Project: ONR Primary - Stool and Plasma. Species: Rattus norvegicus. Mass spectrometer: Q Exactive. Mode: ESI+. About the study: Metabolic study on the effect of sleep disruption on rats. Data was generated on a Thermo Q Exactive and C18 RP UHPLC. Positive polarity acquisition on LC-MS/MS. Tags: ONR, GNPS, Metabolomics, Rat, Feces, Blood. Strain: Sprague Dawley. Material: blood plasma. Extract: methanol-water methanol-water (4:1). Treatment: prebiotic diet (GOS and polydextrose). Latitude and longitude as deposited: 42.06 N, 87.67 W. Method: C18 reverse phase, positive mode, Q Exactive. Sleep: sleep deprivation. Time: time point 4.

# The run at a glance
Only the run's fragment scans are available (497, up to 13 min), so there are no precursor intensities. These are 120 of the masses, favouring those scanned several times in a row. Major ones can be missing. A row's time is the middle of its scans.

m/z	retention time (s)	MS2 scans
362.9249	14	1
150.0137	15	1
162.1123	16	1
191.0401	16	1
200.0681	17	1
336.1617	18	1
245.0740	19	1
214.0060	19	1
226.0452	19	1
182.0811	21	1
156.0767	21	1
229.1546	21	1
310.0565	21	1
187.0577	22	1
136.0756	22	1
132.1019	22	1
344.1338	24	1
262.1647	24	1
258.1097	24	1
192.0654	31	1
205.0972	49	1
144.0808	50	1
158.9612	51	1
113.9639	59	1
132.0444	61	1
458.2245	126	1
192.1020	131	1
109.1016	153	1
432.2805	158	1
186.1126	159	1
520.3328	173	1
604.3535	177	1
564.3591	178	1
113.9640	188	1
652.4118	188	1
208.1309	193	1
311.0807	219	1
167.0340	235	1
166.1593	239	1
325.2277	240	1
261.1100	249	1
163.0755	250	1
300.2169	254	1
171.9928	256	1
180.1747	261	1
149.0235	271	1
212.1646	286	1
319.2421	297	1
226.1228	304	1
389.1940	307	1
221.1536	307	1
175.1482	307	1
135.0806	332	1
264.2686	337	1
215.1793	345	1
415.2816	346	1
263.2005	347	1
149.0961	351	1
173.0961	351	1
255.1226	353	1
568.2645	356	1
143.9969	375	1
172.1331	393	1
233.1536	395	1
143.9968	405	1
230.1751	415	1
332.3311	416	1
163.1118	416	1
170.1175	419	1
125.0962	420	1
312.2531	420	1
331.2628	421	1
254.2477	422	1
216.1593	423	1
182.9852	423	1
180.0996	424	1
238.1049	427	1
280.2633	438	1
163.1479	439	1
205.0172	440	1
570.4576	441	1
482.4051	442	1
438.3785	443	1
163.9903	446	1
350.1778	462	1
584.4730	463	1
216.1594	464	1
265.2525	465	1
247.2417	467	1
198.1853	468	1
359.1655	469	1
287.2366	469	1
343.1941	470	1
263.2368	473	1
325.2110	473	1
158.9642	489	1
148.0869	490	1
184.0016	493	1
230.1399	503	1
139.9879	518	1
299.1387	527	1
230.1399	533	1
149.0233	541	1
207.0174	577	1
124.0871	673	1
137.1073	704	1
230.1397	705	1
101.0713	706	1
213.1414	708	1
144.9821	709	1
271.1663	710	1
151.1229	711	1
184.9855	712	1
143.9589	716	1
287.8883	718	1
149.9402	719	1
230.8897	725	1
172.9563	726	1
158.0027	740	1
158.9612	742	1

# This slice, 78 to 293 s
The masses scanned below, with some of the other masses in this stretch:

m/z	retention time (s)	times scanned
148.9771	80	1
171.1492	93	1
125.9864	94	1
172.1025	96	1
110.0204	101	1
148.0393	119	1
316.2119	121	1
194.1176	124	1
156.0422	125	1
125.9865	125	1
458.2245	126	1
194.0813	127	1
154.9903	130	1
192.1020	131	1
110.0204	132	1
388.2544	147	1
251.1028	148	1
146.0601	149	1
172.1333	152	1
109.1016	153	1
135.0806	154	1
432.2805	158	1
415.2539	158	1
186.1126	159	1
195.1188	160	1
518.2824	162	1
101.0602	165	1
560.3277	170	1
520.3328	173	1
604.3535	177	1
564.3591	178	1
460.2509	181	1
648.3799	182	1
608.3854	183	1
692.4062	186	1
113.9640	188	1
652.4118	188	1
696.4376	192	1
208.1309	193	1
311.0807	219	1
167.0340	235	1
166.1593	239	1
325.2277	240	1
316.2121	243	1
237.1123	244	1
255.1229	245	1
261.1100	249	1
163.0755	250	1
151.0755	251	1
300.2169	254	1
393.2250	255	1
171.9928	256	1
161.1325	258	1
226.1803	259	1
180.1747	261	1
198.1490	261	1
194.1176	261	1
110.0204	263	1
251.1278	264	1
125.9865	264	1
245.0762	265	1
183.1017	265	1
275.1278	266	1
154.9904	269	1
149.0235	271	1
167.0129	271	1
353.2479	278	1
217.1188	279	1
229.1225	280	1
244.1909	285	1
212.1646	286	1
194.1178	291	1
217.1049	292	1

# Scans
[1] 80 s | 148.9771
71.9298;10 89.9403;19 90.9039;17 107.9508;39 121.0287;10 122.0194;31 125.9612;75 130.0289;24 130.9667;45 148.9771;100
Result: Reads as inorganic or metal-containing ion. Confidence 0.80.

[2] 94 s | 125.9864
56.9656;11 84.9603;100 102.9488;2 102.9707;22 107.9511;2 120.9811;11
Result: Reads as calcium adduct ion (CaC3H4NO2+). Confidence 0.65.

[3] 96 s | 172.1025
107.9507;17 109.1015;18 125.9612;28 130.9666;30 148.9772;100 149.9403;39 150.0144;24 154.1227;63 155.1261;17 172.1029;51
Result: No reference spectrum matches. No confident formula. Fragments with one fitting formula: 109.1015 C8H13+.

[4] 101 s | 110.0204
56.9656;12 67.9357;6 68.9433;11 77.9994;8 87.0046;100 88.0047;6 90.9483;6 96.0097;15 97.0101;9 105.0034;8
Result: Reads as inorganic or metal-containing ion. This scan alone may not settle the call. Confidence 0.89.

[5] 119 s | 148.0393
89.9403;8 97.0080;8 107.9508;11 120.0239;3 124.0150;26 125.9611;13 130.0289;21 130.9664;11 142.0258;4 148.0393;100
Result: Composition C8H6NO2+; not identified further.

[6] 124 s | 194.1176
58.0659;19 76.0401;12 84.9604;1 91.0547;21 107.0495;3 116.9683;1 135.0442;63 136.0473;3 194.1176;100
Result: Tentatively (4-carboxyphenyl)methyl-trimethylazanium, C[N+](C)(C)Cc1ccc(C(=O)O)cc1 (C11H16NO2, [M]+). Confidence 0.55.
Candidates for C11H16NO2 [M]+, with the chance of each:
  (4-carboxyphenyl)methyl-trimethylazanium, C[N+](C)(C)Cc1ccc(C(=O)O)cc1 0.55
  (3-carboxyphenyl)methyl-trimethylazanium, C[N+](C)(C)Cc1cccc(C(=O)O)c1 0.06
  not listed 0.39
Annotated peaks:
  58.0659 C3H8N+
  76.0401 C2H6NO2+
  91.0547 C7H7+
  107.0495 C7H7O+ (loss of C4H9NO)
  135.0442 C8H7O2+ (loss of C3H9N)
  194.1176 C11H16NO2+ precursor

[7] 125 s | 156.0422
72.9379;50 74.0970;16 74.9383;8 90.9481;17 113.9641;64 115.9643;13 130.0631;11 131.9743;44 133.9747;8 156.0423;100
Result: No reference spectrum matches. No confident formula.

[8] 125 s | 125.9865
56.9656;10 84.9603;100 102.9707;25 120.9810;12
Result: Reads as calcium adduct ion (CaC3H4NO2+). Confidence 0.65.

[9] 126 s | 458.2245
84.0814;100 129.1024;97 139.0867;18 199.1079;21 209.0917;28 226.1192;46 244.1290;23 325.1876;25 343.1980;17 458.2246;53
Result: Tentative composition C19H32N5O8+. Confidence 0.56.
Annotated peaks:
  84.0814 C5H10N+
  129.1024 C6H13N2O+
  139.0867 C7H11N2O+
  199.1079 C9H15N2O3+
  209.0917 C10H13N2O3+
  226.1192 C10H16N3O3+
  244.1290 C10H18N3O4+
  325.1876 C15H25N4O4+
  343.1980 C15H27N4O5+
  458.2246 C19H32N5O8+ precursor

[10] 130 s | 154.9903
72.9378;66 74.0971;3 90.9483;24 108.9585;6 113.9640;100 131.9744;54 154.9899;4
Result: Reads as inorganic or metal-containing ion. Confidence 0.80.

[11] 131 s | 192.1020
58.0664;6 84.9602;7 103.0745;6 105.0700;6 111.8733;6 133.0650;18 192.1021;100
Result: Composition C11H14NO2+; not identified further.

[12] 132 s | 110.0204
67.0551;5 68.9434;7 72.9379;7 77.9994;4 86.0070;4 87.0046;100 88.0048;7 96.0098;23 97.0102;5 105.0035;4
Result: Reads as inorganic or metal-containing ion. This scan alone may not settle the call. Confidence 0.90.

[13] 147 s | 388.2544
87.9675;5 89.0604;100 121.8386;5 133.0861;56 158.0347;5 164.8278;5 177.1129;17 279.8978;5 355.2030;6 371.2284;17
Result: [M+NH4]+ of C16H34O9, probably Octaethylene glycol, OCCOCCOCCOCCOCCOCCOCCOCCO. Confidence 0.89. Likely class: Organooxygen compounds.
Candidates for C16H34O9 [M+NH4]+, with the chance of each:
  Octaethylene glycol, OCCOCCOCCOCCOCCOCCOCCOCCO 0.89
  not listed 0.11
Annotated peaks:
  89.0604 C4H9O2+ (*CCOCCO)
  133.0861 C6H13O3+ (*CCOCCOCCO)
  177.1129 C8H17O4+ (*CCOCCOCCOCCO)
  371.2284 C16H35O9+ (loss of NH3)

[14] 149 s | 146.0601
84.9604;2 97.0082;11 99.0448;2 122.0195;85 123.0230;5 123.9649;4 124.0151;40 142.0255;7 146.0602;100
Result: Composition C9H8NO+; not identified further. Some main peaks are unassigned, so the spectrum may be mixed.

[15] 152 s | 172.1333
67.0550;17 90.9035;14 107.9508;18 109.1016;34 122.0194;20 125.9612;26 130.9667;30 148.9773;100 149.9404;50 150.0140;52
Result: Tentative composition C9H18NO2+. Some main peaks are unassigned, so the spectrum may be mixed.

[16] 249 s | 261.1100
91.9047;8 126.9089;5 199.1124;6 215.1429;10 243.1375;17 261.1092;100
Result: Tentative composition C13H18NaO4+. This ion alone may not settle the call.

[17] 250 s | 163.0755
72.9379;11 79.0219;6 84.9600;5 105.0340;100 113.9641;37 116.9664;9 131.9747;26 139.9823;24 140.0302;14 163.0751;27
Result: Composition C10H11O2+; not identified further.

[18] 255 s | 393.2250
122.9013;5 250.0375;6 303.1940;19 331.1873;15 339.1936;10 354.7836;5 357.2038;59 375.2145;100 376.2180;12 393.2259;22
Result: Tentatively TXB2, CCCCCC(O)C=CC1OC(O)CC(O)C1CC=CCCCC(=O)O (C20H34O6, [M+Na]+). Confidence 0.53. Likely class: Fatty Acyls.
Candidates for C20H34O6 [M+Na]+, with the chance of each:
  TXB2, CCCCCC(O)C=CC1OC(O)CC(O)C1CC=CCCCC(=O)O 0.53
  6-keto-PGF1a, CCCCCC(O)C=CC1C(O)CC(O)C1CC(=O)CCCCC(=O)O 0.08
  not listed 0.39
Annotated peaks:
  303.1940 C17H28NaO3+ (loss of C3H6O3)
  375.2145 C20H32NaO5+ (loss of H2O)
  393.2259 C20H34NaO6+ precursor

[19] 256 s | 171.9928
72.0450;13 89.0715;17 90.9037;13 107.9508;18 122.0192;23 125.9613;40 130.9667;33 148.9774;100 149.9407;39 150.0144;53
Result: Reads as inorganic or metal-containing ion. Confidence 0.80.

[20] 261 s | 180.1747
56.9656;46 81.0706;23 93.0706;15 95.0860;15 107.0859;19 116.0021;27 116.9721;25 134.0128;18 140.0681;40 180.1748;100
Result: Composition C12H22N+; not identified further. This scan alone may not settle the call.

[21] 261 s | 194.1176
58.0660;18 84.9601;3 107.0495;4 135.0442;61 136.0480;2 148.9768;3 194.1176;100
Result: Tentatively (4-carboxyphenyl)methyl-trimethylazanium, C[N+](C)(C)Cc1ccc(C(=O)O)cc1 (C11H16NO2, [M]+). Confidence 0.58.
Candidates for C11H16NO2 [M]+, with the chance of each:
  (4-carboxyphenyl)methyl-trimethylazanium, C[N+](C)(C)Cc1ccc(C(=O)O)cc1 0.58
  (3-carboxyphenyl)methyl-trimethylazanium, C[N+](C)(C)Cc1cccc(C(=O)O)c1 0.06
  not listed 0.36
Annotated peaks:
  58.0660 C3H8N+
  107.0495 C7H7O+ (loss of C4H9NO)
  135.0442 C8H7O2+ (loss of C3H9N)
  194.1176 C11H16NO2+ precursor

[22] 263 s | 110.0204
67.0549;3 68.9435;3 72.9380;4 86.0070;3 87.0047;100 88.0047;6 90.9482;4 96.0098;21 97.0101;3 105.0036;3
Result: Reads as inorganic or metal-containing ion. This scan alone may not settle the call. Confidence 0.90.

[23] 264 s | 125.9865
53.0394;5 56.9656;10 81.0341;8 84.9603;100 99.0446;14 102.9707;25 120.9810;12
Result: Reads as calcium adduct ion (CaC3H4NO2+). Confidence 0.65.

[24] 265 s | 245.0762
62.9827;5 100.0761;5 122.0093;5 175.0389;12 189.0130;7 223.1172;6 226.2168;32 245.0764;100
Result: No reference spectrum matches. No confident formula. Precursor loses C4H8 to 189.0130. Fragments with one fitting formula: 100.0761 C5H10NO+.

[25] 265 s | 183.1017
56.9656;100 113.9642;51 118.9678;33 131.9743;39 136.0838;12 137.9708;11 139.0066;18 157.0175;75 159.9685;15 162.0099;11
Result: Tentative composition C10H15O3+. This ion alone may not settle the call. Some main peaks are unassigned, so the spectrum may be mixed.

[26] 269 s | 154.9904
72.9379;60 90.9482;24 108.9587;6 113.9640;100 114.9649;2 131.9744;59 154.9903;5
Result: Reads as inorganic or metal-containing ion. Confidence 0.80.

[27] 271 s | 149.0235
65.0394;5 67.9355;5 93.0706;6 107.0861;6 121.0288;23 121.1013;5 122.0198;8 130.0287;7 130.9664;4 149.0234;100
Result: Composition C8H5O3+; not identified further. This scan alone may not settle the call.

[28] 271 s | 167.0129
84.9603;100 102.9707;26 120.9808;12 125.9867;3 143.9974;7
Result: Reads as inorganic or metal-containing ion. Confidence 0.80.

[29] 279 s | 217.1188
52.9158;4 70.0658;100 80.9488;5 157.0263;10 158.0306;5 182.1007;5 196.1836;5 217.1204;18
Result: [M+H]+ of C9H16N2O4; a weak lead is prolylthreonine, CC(O)C(NC(=O)C1CCCN1)C(=O)O or something close to it. Confidence 0.66. Likely class: Carboxylic acids and derivatives. This scan alone may not settle the call.
Annotated peaks:
  70.0658 C4H8N+
  217.1204 C9H17N2O4+ precursor

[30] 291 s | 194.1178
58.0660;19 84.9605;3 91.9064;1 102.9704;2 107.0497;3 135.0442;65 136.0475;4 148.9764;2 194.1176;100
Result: Tentatively (4-carboxyphenyl)methyl-trimethylazanium, C[N+](C)(C)Cc1ccc(C(=O)O)cc1 (C11H16NO2, [M]+). Confidence 0.57.
Candidates for C11H16NO2 [M]+, with the chance of each:
  (4-carboxyphenyl)methyl-trimethylazanium, C[N+](C)(C)Cc1ccc(C(=O)O)cc1 0.57
  (3-carboxyphenyl)methyl-trimethylazanium, C[N+](C)(C)Cc1cccc(C(=O)O)c1 0.06
  not listed 0.37
Annotated peaks:
  58.0660 C3H8N+
  107.0497 C7H7O+ (loss of C4H9NO)
  135.0442 C8H7O2+ (loss of C3H9N)
  194.1176 C11H16NO2+ precursor

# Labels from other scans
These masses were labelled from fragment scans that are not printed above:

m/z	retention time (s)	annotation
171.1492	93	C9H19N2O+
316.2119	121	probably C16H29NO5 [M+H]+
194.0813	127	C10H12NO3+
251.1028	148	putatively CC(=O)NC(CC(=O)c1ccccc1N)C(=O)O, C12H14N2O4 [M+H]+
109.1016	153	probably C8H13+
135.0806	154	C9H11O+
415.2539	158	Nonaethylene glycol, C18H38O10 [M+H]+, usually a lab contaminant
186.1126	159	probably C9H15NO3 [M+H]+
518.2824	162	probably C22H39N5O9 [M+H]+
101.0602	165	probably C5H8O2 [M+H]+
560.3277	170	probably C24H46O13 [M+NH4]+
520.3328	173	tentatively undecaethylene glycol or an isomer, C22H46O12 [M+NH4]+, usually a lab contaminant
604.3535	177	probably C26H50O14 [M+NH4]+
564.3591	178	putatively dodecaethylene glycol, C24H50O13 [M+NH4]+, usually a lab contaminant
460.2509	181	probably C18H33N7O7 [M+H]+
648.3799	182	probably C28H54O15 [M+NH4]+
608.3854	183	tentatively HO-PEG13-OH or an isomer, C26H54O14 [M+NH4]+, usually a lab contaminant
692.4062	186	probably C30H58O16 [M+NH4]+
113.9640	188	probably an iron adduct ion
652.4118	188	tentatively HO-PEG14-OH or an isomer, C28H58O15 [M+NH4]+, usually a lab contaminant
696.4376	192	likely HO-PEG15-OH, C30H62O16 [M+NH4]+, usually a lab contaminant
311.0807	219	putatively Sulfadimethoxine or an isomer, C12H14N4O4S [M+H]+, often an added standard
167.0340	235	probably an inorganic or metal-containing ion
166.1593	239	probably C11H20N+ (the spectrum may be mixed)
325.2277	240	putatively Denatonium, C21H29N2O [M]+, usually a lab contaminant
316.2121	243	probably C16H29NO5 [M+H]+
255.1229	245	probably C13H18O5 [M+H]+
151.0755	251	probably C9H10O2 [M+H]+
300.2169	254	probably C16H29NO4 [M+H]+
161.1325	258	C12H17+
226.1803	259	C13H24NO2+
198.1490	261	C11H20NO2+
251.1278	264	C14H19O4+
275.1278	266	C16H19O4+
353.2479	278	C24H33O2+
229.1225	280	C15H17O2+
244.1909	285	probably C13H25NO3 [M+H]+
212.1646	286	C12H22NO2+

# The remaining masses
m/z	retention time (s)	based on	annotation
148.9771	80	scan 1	probably an inorganic or metal-containing ion
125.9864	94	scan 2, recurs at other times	probably a calcium adduct ion (perhaps background, or a peak's tail)
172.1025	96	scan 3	unlabelled
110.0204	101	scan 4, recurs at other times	probably an inorganic or metal-containing ion (perhaps background, or a peak's tail)
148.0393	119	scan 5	probably C8H6NO2+
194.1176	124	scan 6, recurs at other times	tentatively (4-carboxyphenyl)methyl-trimethylazanium, C11H16NO2 [M]+, usually a lab contaminant (perhaps background, or a peak's tail)
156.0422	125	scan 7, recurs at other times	unlabelled (perhaps background, or a peak's tail)
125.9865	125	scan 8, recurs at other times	probably a calcium adduct ion (perhaps background, or a peak's tail)
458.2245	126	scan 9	tentatively C19H32N5O8+
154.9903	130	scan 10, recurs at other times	probably an inorganic or metal-containing ion (perhaps background, or a peak's tail)
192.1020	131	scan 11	probably C11H14NO2+
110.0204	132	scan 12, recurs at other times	probably an inorganic or metal-containing ion (perhaps background, or a peak's tail)
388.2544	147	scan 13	likely Octaethylene glycol, C16H34O9 [M+NH4]+, usually a lab contaminant
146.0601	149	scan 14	probably C9H8NO+ (the spectrum may be mixed)
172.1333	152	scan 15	tentatively C9H18NO2+ (the spectrum may be mixed)
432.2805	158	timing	probably [M+NH4]+ of the molecule that gives 415.2539 (Nonaethylene glycol), usually a lab contaminant
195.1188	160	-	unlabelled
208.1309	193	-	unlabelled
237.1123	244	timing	probably [M+H-H2O]+ of the molecule that gives 255.1229 (C13H18O5)
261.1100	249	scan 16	tentatively C13H18NaO4+
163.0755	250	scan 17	probably C10H11O2+
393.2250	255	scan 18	tentatively TXB2, C20H34O6 [M+Na]+
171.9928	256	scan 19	probably an inorganic or metal-containing ion
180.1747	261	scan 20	probably C12H22N+
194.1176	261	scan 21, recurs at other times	tentatively (4-carboxyphenyl)methyl-trimethylazanium, C11H16NO2 [M]+, usually a lab contaminant (perhaps background, or a peak's tail)
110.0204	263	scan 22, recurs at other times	probably an inorganic or metal-containing ion (perhaps background, or a peak's tail)
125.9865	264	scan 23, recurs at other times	probably a calcium adduct ion (perhaps background, or a peak's tail)
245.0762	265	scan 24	unlabelled
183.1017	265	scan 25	tentatively C10H15O3+ (the spectrum may be mixed)
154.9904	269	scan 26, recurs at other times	probably an inorganic or metal-containing ion (perhaps background, or a peak's tail)
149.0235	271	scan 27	probably C8H5O3+
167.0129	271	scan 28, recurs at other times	probably an inorganic or metal-containing ion (perhaps background, or a peak's tail)
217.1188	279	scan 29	tentatively prolylthreonine or an isomer, C9H16N2O4 [M+H]+
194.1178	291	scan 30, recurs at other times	tentatively (4-carboxyphenyl)methyl-trimethylazanium, C11H16NO2 [M]+, usually a lab contaminant (perhaps background, or a peak's tail)
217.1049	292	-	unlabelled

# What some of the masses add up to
- At 158 s, 2 masses probably come from one molecule, Nonaethylene glycol (C18H38O10), usually a lab contaminant: 415.2539 [M+H]+ and 432.2805 [M+NH4]+.
- At 245 s, 2 masses probably come from one molecule, C13H18O5: 255.1229 [M+H]+ and 237.1123 [M+H-H2O]+.